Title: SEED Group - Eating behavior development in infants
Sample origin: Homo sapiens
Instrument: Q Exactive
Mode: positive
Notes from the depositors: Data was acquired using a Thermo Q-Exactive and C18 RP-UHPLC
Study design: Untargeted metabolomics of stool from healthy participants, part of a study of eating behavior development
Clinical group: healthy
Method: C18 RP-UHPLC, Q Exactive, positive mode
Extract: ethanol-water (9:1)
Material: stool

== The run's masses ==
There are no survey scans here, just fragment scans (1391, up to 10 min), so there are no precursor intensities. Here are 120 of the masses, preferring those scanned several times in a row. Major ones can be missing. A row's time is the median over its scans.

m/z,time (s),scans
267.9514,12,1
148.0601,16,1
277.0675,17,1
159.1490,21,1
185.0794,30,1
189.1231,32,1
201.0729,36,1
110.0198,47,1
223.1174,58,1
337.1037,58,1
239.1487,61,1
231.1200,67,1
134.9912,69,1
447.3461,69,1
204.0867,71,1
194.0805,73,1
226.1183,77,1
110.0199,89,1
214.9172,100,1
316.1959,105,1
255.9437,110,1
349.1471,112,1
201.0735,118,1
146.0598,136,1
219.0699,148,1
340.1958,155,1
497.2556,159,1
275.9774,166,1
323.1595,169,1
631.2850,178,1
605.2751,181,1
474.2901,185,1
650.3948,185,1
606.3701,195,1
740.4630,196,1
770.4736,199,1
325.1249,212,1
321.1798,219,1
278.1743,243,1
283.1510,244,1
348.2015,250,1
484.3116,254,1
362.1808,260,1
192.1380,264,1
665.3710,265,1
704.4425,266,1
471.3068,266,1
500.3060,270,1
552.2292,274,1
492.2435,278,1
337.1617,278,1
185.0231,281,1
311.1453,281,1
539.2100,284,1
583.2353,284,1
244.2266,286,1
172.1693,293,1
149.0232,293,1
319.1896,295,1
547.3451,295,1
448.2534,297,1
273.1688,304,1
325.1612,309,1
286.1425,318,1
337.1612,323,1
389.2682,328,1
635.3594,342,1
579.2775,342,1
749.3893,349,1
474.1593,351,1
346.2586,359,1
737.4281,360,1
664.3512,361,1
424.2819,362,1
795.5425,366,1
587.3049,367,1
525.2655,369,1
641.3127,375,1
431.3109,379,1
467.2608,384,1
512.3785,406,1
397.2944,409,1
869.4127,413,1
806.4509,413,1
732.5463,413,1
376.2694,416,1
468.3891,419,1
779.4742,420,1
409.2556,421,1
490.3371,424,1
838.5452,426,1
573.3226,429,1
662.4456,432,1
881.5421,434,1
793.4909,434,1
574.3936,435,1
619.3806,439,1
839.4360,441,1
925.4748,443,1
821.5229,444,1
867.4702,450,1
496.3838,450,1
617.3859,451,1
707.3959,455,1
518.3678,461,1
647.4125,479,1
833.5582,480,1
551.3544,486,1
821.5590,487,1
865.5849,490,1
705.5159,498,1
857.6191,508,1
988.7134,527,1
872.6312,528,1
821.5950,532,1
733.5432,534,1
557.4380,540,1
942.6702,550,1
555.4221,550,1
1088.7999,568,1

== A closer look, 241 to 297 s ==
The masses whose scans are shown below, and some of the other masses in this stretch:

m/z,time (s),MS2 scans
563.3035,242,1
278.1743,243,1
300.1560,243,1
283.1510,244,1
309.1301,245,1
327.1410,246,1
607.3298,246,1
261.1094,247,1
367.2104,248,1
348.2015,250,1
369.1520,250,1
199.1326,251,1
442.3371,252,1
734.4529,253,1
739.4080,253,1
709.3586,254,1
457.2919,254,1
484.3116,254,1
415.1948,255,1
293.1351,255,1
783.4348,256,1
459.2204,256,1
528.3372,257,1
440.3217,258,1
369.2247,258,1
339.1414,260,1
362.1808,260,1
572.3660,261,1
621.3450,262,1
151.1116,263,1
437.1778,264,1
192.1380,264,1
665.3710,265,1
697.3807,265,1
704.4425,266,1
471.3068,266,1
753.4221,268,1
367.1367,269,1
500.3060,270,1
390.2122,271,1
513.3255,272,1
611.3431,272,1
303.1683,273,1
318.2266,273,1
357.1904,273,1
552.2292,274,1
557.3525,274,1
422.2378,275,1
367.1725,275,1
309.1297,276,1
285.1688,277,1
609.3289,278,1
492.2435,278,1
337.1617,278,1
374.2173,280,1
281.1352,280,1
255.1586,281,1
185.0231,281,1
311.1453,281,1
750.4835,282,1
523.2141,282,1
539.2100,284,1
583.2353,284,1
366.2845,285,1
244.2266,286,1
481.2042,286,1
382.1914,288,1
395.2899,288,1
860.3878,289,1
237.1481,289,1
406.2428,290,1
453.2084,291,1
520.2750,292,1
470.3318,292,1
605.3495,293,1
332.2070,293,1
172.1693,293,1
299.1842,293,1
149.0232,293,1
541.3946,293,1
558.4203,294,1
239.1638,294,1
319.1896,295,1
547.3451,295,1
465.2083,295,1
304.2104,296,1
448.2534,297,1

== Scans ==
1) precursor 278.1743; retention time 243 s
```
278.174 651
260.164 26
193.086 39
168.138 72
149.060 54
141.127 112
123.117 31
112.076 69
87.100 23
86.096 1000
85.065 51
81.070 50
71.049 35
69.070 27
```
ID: [M+H]+ of C16H23NO3, probably O=C(CCCCc1ccc(O)c(O)c1)N1CCCCC1. Class: Piperidines.
Annotated peaks:
  81.070 C6H9+ (C10H15NO3 lost)
  85.065 C5H9O+ (C11H15NO2 lost)
  86.096 C5H12N+ (C11H12O3 lost)
  112.076 C6H10NO+ (C10H14O2 lost)
  141.127 C9H17O+ (C7H7NO2 lost)
  149.060 C9H9O2+ (C7H15NO lost)
  168.138 C10H18NO+ (C6H6O2 lost)
  278.174 C16H24NO3+ (precursor)
Possible structures for C16H23NO3 [M+H]+ (probability):
  O=C(CCCCc1ccc(O)c(O)c1)N1CCCCC1 (78%)
  other (22%)

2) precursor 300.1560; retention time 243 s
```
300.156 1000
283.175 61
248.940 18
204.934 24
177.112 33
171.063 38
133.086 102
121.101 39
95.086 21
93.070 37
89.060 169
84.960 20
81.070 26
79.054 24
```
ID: Appears at about the same time as scan 1, and together they fit one molecule, C16H23NO3, as [M+H]+ there and [M+Na]+ here. The ion is then C16H23NNaO3+.
Annotated peaks:
  79.054 C6H7+
  81.070 C6H9+
  93.070 C7H9+
  95.086 C7H11+
  121.101 C9H13+ (C7H10NNaO3 lost)
  300.156 C16H23NNaO3+ (precursor)

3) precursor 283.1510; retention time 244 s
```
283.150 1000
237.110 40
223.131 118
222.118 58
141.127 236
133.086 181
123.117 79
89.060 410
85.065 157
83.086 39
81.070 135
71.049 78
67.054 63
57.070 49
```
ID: Best ion formula, uncertain: C13H24NaO5+.
Annotated peaks:
  57.070 C4H9+
  67.054 C5H7+
  71.049 C4H7O+
  81.070 C6H9+
  83.086 C6H11+
  85.065 C5H9O+ (C8H15NaO4 lost)
  89.060 C4H9O2+ (C9H15NaO3 lost)
  123.117 C9H15+ (C4H9NaO5 lost)
  141.127 C9H17O+ (C4H7NaO4 lost)
  223.131 C11H20NaO3+ (C2H4O2 lost)
  237.110 C11H18NaO4+ (C2H6O lost)
  283.150 C13H24NaO5+ (precursor)

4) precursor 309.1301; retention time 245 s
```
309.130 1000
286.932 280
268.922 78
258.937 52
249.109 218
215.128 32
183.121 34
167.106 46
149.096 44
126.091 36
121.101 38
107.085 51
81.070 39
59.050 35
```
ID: Likely formula C14H22O6 ([M+Na]+, ion C14H22NaO6+).
Annotated peaks:
  59.050 C3H7O+
  81.070 C6H9+
  107.085 C8H11+
  121.101 C9H13+ (C5H9NaO6 lost)
  149.096 C10H13O+ (C4H9NaO5 lost)
  167.106 C10H15O2+ (C4H7NaO4 lost)
  215.128 C11H19O4+ (C3H3NaO2 lost)
  249.109 C12H18NaO4+ (C2H4O2 lost)
  309.130 C14H22NaO6+ (precursor)

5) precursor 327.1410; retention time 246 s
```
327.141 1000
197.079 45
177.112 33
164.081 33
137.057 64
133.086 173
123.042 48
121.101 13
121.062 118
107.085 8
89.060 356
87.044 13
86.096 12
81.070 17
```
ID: Best ion formula, uncertain: C14H24NaO7+. This ion alone may not settle the call.
Annotated peaks:
  81.070 C6H9+
  89.060 C4H9O2+
  121.062 C6H10NaO+
  123.042 C5H8NaO2+
  137.057 C6H10NaO2+ (C8H14O5 lost)
  177.112 C8H17O4+ (C6H7NaO3 lost)
  197.079 C8H14NaO4+ (C6H10O3 lost)
  327.141 C14H24NaO7+ (precursor)

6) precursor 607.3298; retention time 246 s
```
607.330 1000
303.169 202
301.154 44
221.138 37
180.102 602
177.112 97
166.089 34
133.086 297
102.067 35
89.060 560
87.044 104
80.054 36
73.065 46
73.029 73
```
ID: Best ion formula, uncertain: C29H51O13+. This scan alone may not settle the call.
Annotated peaks:
  73.029 C3H5O2+
  73.065 C4H9O+
  87.044 C4H7O2+
  89.060 C4H9O2+
  177.112 C8H17O4+
  221.138 C10H21O5+
  607.330 C29H51O13+ (precursor)
Possible structures for C29H50O13 [M+H]+ (probability):
  O=Cc1ccc(OCCOCCOCCOCCOCCOCCOCCOCCOCCOCCOCCO)cc1 (15%)
  other (85%)

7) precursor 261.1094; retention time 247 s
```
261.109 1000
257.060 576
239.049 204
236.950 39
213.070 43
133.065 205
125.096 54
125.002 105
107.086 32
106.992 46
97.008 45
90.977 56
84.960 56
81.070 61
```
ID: Best ion formula, uncertain: C13H18NaO4+. This ion alone may not settle the call.

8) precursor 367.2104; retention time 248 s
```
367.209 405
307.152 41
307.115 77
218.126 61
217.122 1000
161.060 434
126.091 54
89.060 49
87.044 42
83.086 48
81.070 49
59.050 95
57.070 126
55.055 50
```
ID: Best ion formula, uncertain: C20H31O6+.
Annotated peaks:
  55.055 C4H7+
  57.070 C4H9+
  59.050 C3H7O+
  81.070 C6H9+
  83.086 C6H11+
  87.044 C4H7O2+
  89.060 C4H9O2+
  161.060 C10H9O2+
  217.122 C14H17O2+ (C6H14O4 lost)
  367.209 C20H31O6+ (precursor)

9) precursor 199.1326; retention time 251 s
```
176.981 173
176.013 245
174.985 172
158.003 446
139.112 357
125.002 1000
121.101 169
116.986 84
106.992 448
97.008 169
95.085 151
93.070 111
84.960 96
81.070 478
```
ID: Best ion formula, uncertain: C11H19O3+. Much of the strong signal is not assigned to this ion.

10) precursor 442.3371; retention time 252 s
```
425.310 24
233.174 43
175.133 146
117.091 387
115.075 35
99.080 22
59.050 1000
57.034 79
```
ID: [M+NH4]+ of C21H44O8, probably PPG (7), CC(O)COC(C)COC(C)COC(C)COC(C)COC(C)COC(C)CO. Class: Organooxygen compounds.
Annotated peaks:
  57.034 C3H5O+
  59.050 C3H7O+
  117.091 C6H13O2+
  175.133 C9H19O3+
  233.174 C12H25O4+
Possible structures for C21H44O8 [M+NH4]+ (probability):
  PPG (7), CC(O)COC(C)COC(C)COC(C)COC(C)COC(C)COC(C)CO (86%)
  CC(O)COCC(C)OCC(C)OCC(C)OCC(C)OCC(C)OCC(C)O (3%)
  other (11%)

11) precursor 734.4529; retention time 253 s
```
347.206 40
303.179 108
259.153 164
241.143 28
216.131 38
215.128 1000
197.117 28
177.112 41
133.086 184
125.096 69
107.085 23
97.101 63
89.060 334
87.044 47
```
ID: Likely formula C33H64O16 ([M+NH4]+, ion C33H68NO16+).
Annotated peaks:
  87.044 C4H7O2+
  89.060 C4H9O2+
  97.101 C7H13+
  125.096 C8H13O+
  177.112 C8H17O4+
  215.128 C11H19O4+
  259.153 C13H23O5+
  303.179 C15H27O6+

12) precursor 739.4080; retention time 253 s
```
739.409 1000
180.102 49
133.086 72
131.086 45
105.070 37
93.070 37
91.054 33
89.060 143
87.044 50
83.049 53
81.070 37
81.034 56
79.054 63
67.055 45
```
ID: Comes out with scan 11, and the two masses fit one molecule, C33H64O16, as [M+NH4]+ there and [M+Na]+ here. That would make the ion C33H64NaO16+.
Annotated peaks:
  67.055 C5H7+
  79.054 C6H7+
  81.034 C5H5O+
  81.070 C6H9+
  83.049 C5H7O+
  87.044 C4H7O2+
  89.060 C4H9O2+
  91.054 C7H7+
  93.070 C7H9+
  105.070 C8H9+
  131.086 C10H11+
  739.409 C33H64NaO16+ (precursor)

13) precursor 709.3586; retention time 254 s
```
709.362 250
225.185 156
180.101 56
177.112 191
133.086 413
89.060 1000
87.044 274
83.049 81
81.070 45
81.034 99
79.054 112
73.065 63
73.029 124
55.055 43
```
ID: Likely formula C31H58O16 ([M+Na]+, ion C31H58NaO16+). Class: Carboxylic acids and derivatives. This ion alone may not settle the call.
Annotated peaks:
  55.055 C4H7+
  73.029 C3H5O2+
  73.065 C4H9O+
  79.054 C6H7+
  81.034 C5H5O+
  81.070 C6H9+
  83.049 C5H7O+
  87.044 C4H7O2+
  89.060 C4H9O2+
  177.112 C8H17O4+
  225.185 C14H25O2+
  709.362 C31H58NaO16+ (precursor)

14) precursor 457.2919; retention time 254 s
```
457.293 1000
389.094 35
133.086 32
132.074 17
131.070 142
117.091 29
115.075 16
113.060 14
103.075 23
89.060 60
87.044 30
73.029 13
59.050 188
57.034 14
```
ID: Best ion formula, uncertain: C26H42NaO5+. This ion alone may not settle the call.
Annotated peaks:
  57.034 C3H5O+
  59.050 C3H7O+
  73.029 C3H5O2+
  87.044 C4H7O2+
  103.075 C5H11O2+
  113.060 C6H9O2+
  115.075 C6H11O2+
  117.091 C6H13O2+
  131.070 C6H11O3+
  457.293 C26H42NaO5+ (precursor)

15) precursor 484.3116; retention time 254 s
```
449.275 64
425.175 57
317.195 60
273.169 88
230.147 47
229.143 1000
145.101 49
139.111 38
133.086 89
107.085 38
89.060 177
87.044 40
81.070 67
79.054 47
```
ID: Likely formula C22H42O10 ([M+NH4]+, ion C22H46NO10+).
Annotated peaks:
  79.054 C6H7+
  81.070 C6H9+
  89.060 C4H9O2+
  145.101 C11H13+
  229.143 C12H21O4+
  449.275 C22H41O9+ (H2O + NH3 lost)
Possible structures for C22H42O10 [M+NH4]+ (probability):
  bis[2-[2-(2-hydroxyethoxy)ethoxy]ethyl] decanedioate, O=C(CCCCCCCCC(=O)OCCOCCOCCO)OCCOCCOCCO (12%)
  O=C(O)CCCCCCCCC(=O)OCCOCCOCCOCCOCCOCCO (in silico) (6%)
  other (82%)

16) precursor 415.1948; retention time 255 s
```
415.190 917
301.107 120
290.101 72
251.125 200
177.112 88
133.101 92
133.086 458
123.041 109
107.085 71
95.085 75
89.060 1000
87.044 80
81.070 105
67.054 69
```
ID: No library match. No confident formula. Low-mass fragments fit 107.085 C8H11+, 95.085 C7H11+, 89.060 C4H9O2+, 87.044 C4H7O2+, 81.070 C6H9+, 67.054 C5H7+. Commonly read as 89.060 (polyethylene glycol unit), though other structures fit.

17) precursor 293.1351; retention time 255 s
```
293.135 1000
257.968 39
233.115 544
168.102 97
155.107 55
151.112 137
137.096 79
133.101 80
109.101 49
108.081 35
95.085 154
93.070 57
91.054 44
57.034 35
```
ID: Best ion formula, uncertain: C14H22NaO5+.
Annotated peaks:
  57.034 C3H5O+
  91.054 C7H7+
  93.070 C7H9+
  95.085 C7H11+ (C7H11NaO5 lost)
  109.101 C8H13+ (C6H9NaO5 lost)
  137.096 C9H13O+ (C5H9NaO4 lost)
  151.112 C10H15O+ (C4H7NaO4 lost)
  155.107 C9H15O2+ (C5H7NaO3 lost)
  233.115 C12H18NaO3+ (C2H4O2 lost)
  293.135 C14H22NaO5+ (precursor)

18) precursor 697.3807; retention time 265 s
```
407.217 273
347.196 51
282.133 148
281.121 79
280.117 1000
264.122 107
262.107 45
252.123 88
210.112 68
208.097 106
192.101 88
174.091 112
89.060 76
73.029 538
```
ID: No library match. No confident formula. Low-mass fragments fit 89.060 C4H9O2+, 73.029 C3H5O2+.

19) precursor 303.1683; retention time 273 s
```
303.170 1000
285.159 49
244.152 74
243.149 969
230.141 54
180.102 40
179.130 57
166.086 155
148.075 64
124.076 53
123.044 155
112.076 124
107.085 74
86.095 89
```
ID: Tentatively CCC1=C(C)C(=O)NC1=Cc1[nH]c(C)c(CCC(=O)O)c1C or a related isomer (C17H22N2O3, [M+H]+). Class: Tetrapyrroles and derivatives.
Annotated peaks:
  86.095 C5H12N+
  107.085 C8H11+ (C9H12N2O3 lost)
  112.076 C6H10NO+ (C11H13NO2 lost)
  123.044 C7H7O2+ (C10H16N2O lost)
  124.076 C7H10NO+ (C10H13NO2 lost)
  148.075 C9H10NO+ (C8H13NO2 lost)
  166.086 C9H12NO2+ (C8H11NO lost)
  180.102 C10H14NO2+ (C7H9NO lost)
  243.149 C15H19N2O+ (C2H4O2 lost)
  285.159 C17H21N2O2+ (H2O lost)
  303.170 C17H23N2O3+ (precursor)
Possible structures for C17H22N2O3 [M+H]+ (probability):
  CCC1=C(C)C(=O)NC1=Cc1[nH]c(C)c(CCC(=O)O)c1C (29%)
  CCC1=C(CC)C(=Cc2[nH]cc(CCC(=O)O)c2C)NC1=O (5%)
  CCC1=C(C)C(=O)NC1=Cc1cc(C)c(CCCC(=O)O)[nH]1 (4%)
  other (62%)

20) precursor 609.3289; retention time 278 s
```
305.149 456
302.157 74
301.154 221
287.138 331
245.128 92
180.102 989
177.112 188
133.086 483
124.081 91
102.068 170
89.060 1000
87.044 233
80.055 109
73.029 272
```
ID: Likely formula C33H44N4O7 ([M+H]+, ion C33H45N4O7+).
Annotated peaks:
  73.029 C3H5O2+
  87.044 C4H7O2+
  180.102 C10H14NO2+
  245.128 C14H17N2O2+
  287.138 C16H19N2O3+
  301.154 C17H21N2O3+
  305.149 C16H21N2O4+
Possible structures for C33H44N4O7 [M+H]+ (probability):
  CCC1=C(C)C(Cc2[nH]c(Cc3[nH]c(CC4NC(=O)C(C)=C4CCO)c(C)c3CCC(=O)O)c(CCC(=O)O)c2C)NC1=O (18%)
  CCC1=C(C)C(Cc2[nH]c(Cc3[nH]c(C=C4NC(=O)C(C)C4CC)c(C)c3CCC(=O)O)c(CCC(=O)O)c2CO)NC1=O (4%)
  other (78%)

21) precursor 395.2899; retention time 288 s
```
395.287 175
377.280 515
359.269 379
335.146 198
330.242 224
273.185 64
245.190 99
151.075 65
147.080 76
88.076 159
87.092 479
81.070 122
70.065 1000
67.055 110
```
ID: Likely formula C22H38N2O4 ([M+H]+, ion C22H39N2O4+).
Annotated peaks:
  67.055 C5H7+
  70.065 C4H8N+
  81.070 C6H9+
  87.092 C4H11N2+
  88.076 C4H10NO+
  147.080 C10H11O+
  151.075 C9H11O2+
  245.190 C17H25O+ (C5H14N2O3 lost)
  330.242 C21H32NO2+
  359.269 C22H35N2O2+ (2 H2O lost)
  377.280 C22H37N2O3+ (H2O lost)
  395.287 C22H39N2O4+ (precursor)

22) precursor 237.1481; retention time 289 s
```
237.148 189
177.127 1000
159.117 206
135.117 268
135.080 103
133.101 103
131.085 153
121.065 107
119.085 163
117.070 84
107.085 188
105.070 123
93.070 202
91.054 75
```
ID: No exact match. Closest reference: Jasmonic acid, CCC=CCC1C(=O)CCC1CC(=O)O ([M+H]+ 211.1329), shifted by +26.0157 (+C2H2). Ion C14H21O3+, neutral C14H20O3. Treat the relationship as a lead only.
Annotated peaks:
  91.054 C7H7+ (C7H14O3 lost)
  93.070 C7H9+ (C7H12O3 lost)
  105.070 C8H9+ (C6H12O3 lost)
  107.085 C8H11+ (C6H10O3 lost)
  117.070 C9H9+ (C5H12O3 lost)
  119.085 C9H11+ (C5H10O3 lost)
  121.065 C8H9O+ (C6H12O2 lost)
  131.085 C10H11+ (C4H10O3 lost)
  135.080 C9H11O+ (C5H10O2 lost)
  135.117 C10H15+ (C4H6O3 lost)
  159.117 C12H15+ (C2H6O3 lost)
  177.127 C12H17O+ (C2H4O2 lost)
  237.148 C14H21O3+ (precursor)

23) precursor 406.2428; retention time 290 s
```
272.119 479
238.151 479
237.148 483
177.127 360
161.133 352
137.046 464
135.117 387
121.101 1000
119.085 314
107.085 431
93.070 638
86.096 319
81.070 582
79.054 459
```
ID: Composition C19H36NO8+; not identified further.
Annotated peaks:
  79.054 C6H7+
  81.070 C6H9+
  93.070 C7H9+
  107.085 C8H11+
  119.085 C9H11+
  121.101 C9H13+
  135.117 C10H15+
  161.133 C12H17+
  177.127 C12H17O+

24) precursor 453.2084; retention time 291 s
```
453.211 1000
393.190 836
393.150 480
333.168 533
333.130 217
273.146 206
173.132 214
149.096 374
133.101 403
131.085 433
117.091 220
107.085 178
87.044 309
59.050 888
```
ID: Likely formula C21H34O9 ([M+Na]+, ion C21H34NaO9+).
Annotated peaks:
  59.050 C3H7O+
  87.044 C4H7O2+
  107.085 C8H11+
  117.091 C6H13O2+
  131.085 C10H11+
  149.096 C10H13O+
  173.132 C13H17+
  273.146 C15H22NaO3+ (C6H12O6 lost)
  333.130 C16H22NaO6+ (C5H12O3 lost)
  333.168 C17H26NaO5+ (C4H8O4 lost)
  393.150 C18H26NaO8+ (C3H8O lost)
  393.190 C21H29O7+
  453.211 C21H34NaO9+ (precursor)

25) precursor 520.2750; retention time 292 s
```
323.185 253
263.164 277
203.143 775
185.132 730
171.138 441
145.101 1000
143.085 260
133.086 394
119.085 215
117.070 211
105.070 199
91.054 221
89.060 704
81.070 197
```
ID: Likely formula C24H38O11 ([M+NH4]+, ion C24H42NO11+).
Annotated peaks:
  81.070 C6H9+
  89.060 C4H9O2+
  91.054 C7H7+
  105.070 C8H9+
  117.070 C9H9+
  119.085 C9H11+
  143.085 C11H11+
  145.101 C11H13+
  171.138 C10H19O2+
  185.132 C14H17+
  203.143 C14H19O+
  263.164 C16H23O3+
  323.185 C18H27O5+ (C6H15NO6 lost)

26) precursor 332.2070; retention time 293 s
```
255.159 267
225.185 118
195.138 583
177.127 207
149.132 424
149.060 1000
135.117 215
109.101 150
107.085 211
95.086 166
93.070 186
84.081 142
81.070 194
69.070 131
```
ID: Likely formula C16H26O6 ([M+NH4]+, ion C16H30NO6+).
Annotated peaks:
  69.070 C5H9+
  81.070 C6H9+
  93.070 C7H9+
  95.086 C7H11+
  107.085 C8H11+
  109.101 C8H13+
  135.117 C10H15+ (C6H15NO6 lost)
  149.060 C9H9O2+
  149.132 C11H17+ (C5H13NO6 lost)
  177.127 C12H17O+
  195.138 C12H19O2+ (C4H11NO4 lost)
  225.185 C14H25O2+ (C2H5NO4 lost)
  255.159 C14H23O4+ (C2H7NO2 lost)

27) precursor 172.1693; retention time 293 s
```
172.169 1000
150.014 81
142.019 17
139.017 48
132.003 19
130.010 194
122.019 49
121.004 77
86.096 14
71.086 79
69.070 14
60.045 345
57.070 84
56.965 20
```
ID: Likely formula C10H21NO ([M+H]+, ion C10H22NO+). Class: Carboxylic acids and derivatives.
Annotated peaks:
  57.070 C4H9+ (C6H13NO lost)
  60.045 C2H6NO+ (C8H16 lost)
  69.070 C5H9+ (C5H13NO lost)
  71.086 C5H11+ (C5H11NO lost)
  86.096 C5H12N+ (C5H10O lost)
  172.169 C10H22NO+ (precursor)
Possible structures for C10H21NO [M+H]+ (probability):
  N-octylacetamide, CCCCCCCCNC(C)=O (18%)
  N-(6-methylheptyl)acetamide, CC(=O)NCCCCCC(C)C (4%)
  CCC(C)CCCCNC(C)=O (in silico) (3%)
  other (75%)

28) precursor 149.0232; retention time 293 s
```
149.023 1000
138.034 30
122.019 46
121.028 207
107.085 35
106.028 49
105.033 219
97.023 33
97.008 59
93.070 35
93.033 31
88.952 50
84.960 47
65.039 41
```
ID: Composition C8H5O3+; not identified further.
Annotated peaks:
  65.039 C5H5+ (C3O3 lost)
  93.033 C6H5O+ (C2O2 lost)
  105.033 C7H5O+ (CO2 lost)
  121.028 C7H5O2+ (CO lost)
  149.023 C8H5O3+ (precursor)

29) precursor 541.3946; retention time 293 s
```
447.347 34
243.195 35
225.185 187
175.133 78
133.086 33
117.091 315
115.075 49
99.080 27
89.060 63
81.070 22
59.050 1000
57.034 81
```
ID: [M+H]+, C27H56O10, C(OC(C)CO)C(C)OCC(C)OCC(C)OCC(C)OCC(C)OCC(C)OCC(C)OCC(C)O, PPG (9) [level 2].
Annotated peaks:
  57.034 C3H5O+
  59.050 C3H7O+
  99.080 C6H11O+
  115.075 C6H11O2+
  117.091 C6H13O2+
  175.133 C9H19O3+

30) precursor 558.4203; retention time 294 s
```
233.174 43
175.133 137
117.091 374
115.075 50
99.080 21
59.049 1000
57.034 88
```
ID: Appears at about the same time as scan 29, and together they fit one molecule, C27H56O10, as [M+H]+ there and [M+NH4]+ here. PPG (9), CC(O)COC(C)COC(C)COC(C)COC(C)COC(C)COC(C)COC(C)COC(C)CO; C27H56O10, [M+NH4]+. No standard was run. Class: Organooxygen compounds.
Annotated peaks:
  57.034 C3H5O+
  59.049 C3H7O+
  115.075 C6H11O2+
  117.091 C6H13O2+
  175.133 C9H19O3+
  233.174 C12H25O4+
Possible structures for C27H56O10 [M+NH4]+ (probability):
  PPG (9), CC(O)COC(C)COC(C)COC(C)COC(C)COC(C)COC(C)COC(C)COC(C)CO (97%)
  other (3%)

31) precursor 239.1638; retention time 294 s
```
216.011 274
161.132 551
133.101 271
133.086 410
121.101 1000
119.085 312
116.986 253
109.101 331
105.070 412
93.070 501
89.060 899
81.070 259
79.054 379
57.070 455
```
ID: Likely formula C14H22O3 ([M+H]+, ion C14H23O3+).
Annotated peaks:
  57.070 C4H9+ (C10H14O3 lost)
  79.054 C6H7+ (C8H16O3 lost)
  81.070 C6H9+ (C8H14O3 lost)
  93.070 C7H9+ (C7H14O3 lost)
  105.070 C8H9+ (C6H14O3 lost)
  109.101 C8H13+ (C6H10O3 lost)
  119.085 C9H11+ (C5H12O3 lost)
  121.101 C9H13+ (C5H10O3 lost)
  161.132 C12H17+ (C2H6O3 lost)

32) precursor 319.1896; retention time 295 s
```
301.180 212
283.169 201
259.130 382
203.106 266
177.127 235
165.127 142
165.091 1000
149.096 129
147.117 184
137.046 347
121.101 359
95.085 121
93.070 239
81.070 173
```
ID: Composition C19H27O4+; not identified further.
Annotated peaks:
  81.070 C6H9+
  93.070 C7H9+
  95.085 C7H11+
  121.101 C9H13+ (C10H14O4 lost)
  147.117 C11H15+ (C8H12O4 lost)
  149.096 C10H13O+ (C9H14O3 lost)
  165.091 C10H13O2+ (C9H14O2 lost)
  165.127 C11H17O+ (C8H10O3 lost)
  177.127 C12H17O+ (C7H10O3 lost)
  203.106 C13H15O2+ (C6H12O2 lost)
  283.169 C19H23O2+ (2 H2O lost)
  301.180 C19H25O3+ (H2O lost)

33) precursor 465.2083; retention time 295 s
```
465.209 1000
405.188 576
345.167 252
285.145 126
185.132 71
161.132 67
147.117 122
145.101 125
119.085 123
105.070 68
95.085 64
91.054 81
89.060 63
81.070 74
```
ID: Likely formula C22H34O9 ([M+Na]+, ion C22H34NaO9+).
Annotated peaks:
  81.070 C6H9+
  89.060 C4H9O2+
  91.054 C7H7+
  95.085 C7H11+
  105.070 C8H9+
  119.085 C9H11+
  145.101 C11H13+
  147.117 C11H15+
  161.132 C12H17+
  185.132 C14H17+
  285.145 C16H22NaO3+ (C6H12O6 lost)
  345.167 C18H26NaO5+ (C4H8O4 lost)
  405.188 C20H30NaO7+ (C2H4O2 lost)
  465.209 C22H34NaO9+ (precursor)

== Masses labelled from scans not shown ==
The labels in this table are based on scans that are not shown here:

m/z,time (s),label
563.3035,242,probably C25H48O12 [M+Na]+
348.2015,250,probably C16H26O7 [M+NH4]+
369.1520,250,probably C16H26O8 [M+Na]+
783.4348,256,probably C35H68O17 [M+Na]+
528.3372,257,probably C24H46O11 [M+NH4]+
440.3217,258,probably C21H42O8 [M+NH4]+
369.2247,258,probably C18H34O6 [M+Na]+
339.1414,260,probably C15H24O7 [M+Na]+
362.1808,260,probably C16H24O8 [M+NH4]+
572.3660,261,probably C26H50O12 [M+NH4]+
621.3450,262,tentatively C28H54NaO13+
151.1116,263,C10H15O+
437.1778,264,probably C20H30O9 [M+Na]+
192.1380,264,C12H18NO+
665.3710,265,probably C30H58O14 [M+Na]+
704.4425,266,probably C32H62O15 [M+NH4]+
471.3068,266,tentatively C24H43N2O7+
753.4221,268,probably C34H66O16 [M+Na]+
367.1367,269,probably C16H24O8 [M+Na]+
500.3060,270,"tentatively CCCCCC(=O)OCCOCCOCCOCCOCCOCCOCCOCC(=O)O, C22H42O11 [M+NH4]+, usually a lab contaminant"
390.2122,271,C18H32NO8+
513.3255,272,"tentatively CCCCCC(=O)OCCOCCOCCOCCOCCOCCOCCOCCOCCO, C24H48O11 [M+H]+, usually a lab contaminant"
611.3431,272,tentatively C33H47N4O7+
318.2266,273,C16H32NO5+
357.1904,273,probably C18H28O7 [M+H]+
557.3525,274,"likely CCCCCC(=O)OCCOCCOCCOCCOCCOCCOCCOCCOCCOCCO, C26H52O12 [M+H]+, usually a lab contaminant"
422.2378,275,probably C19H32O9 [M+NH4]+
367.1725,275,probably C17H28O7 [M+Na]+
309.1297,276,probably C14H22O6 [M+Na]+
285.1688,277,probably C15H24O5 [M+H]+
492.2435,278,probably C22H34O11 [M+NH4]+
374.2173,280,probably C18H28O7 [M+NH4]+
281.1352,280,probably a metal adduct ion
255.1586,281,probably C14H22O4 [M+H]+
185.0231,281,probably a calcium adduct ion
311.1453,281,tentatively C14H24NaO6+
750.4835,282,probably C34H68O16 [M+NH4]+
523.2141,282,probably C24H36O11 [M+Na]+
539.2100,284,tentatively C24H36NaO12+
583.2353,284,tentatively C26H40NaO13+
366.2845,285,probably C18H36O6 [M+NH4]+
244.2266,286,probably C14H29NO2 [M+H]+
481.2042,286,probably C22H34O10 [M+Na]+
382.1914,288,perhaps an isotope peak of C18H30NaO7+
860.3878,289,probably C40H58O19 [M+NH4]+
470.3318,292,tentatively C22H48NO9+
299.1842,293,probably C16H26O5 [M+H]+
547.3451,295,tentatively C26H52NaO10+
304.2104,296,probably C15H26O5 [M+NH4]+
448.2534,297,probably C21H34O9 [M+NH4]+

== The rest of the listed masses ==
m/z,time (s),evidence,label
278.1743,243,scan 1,"likely O=C(CCCCc1ccc(O)c(O)c1)N1CCCCC1, C16H23NO3 [M+H]+"
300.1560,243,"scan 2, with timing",probably [M+Na]+ of the molecule that gives 278.1743 (likely O=C(CCCCc1ccc(O)c(O)c1)N1CCCCC1)
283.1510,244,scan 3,tentatively C13H24NaO5+
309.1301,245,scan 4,probably C14H22O6 [M+Na]+
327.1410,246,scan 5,tentatively C14H24NaO7+
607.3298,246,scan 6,tentatively C29H51O13+
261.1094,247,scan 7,tentatively C13H18NaO4+
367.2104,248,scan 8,tentatively C20H31O6+
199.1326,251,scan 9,tentatively C11H19O3+ (the spectrum may be mixed)
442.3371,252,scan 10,"likely PPG (7), C21H44O8 [M+NH4]+, usually a lab contaminant"
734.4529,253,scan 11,probably C33H64O16 [M+NH4]+
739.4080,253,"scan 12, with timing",probably [M+Na]+ of the molecule that gives 734.4529 (C33H64O16)
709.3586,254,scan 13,probably C31H58O16 [M+Na]+
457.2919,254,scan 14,tentatively C26H42NaO5+
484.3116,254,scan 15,probably C22H42O10 [M+NH4]+
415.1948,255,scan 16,unknown
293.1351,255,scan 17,tentatively C14H22NaO5+
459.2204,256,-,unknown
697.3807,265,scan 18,unknown
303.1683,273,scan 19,"tentatively CCC1=C(C)C(=O)NC1=Cc1[nH]c(C)c(CCC(=O)O)c1C or an isomer, C17H22N2O3 [M+H]+"
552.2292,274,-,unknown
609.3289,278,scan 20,probably C33H44N4O7 [M+H]+
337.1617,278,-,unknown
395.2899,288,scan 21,probably C22H38N2O4 [M+H]+
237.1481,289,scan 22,probably C14H20O3 [M+H]+
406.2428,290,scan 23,C19H36NO8+
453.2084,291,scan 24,probably C21H34O9 [M+Na]+
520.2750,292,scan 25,probably C24H38O11 [M+NH4]+
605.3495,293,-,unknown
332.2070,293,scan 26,probably C16H26O6 [M+NH4]+
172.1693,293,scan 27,probably C10H21NO [M+H]+
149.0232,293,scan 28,C8H5O3+
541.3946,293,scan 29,"putatively PPG (9), C27H56O10 [M+H]+, usually a lab contaminant"
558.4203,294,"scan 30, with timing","probably [M+NH4]+ of the molecule that gives 541.3946 (putatively PPG (9)), usually a lab contaminant"
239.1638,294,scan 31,probably C14H22O3 [M+H]+
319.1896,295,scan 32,C19H27O4+
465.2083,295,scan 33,probably C22H34O9 [M+Na]+

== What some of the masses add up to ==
- At 243 s, 2 masses probably come from one molecule, likely O=C(CCCCc1ccc(O)c(O)c1)N1CCCCC1 (C16H23NO3): 278.1743 [M+H]+ and 300.1560 [M+Na]+.
- At 253 s, 2 masses probably come from one molecule, C33H64O16: 734.4529 [M+NH4]+ and 739.4080 [M+Na]+.
- At 293 s, 2 masses probably come from one molecule, putatively PPG (9) (C27H56O10), usually a lab contaminant: 541.3946 [M+H]+ and 558.4203 [M+NH4]+.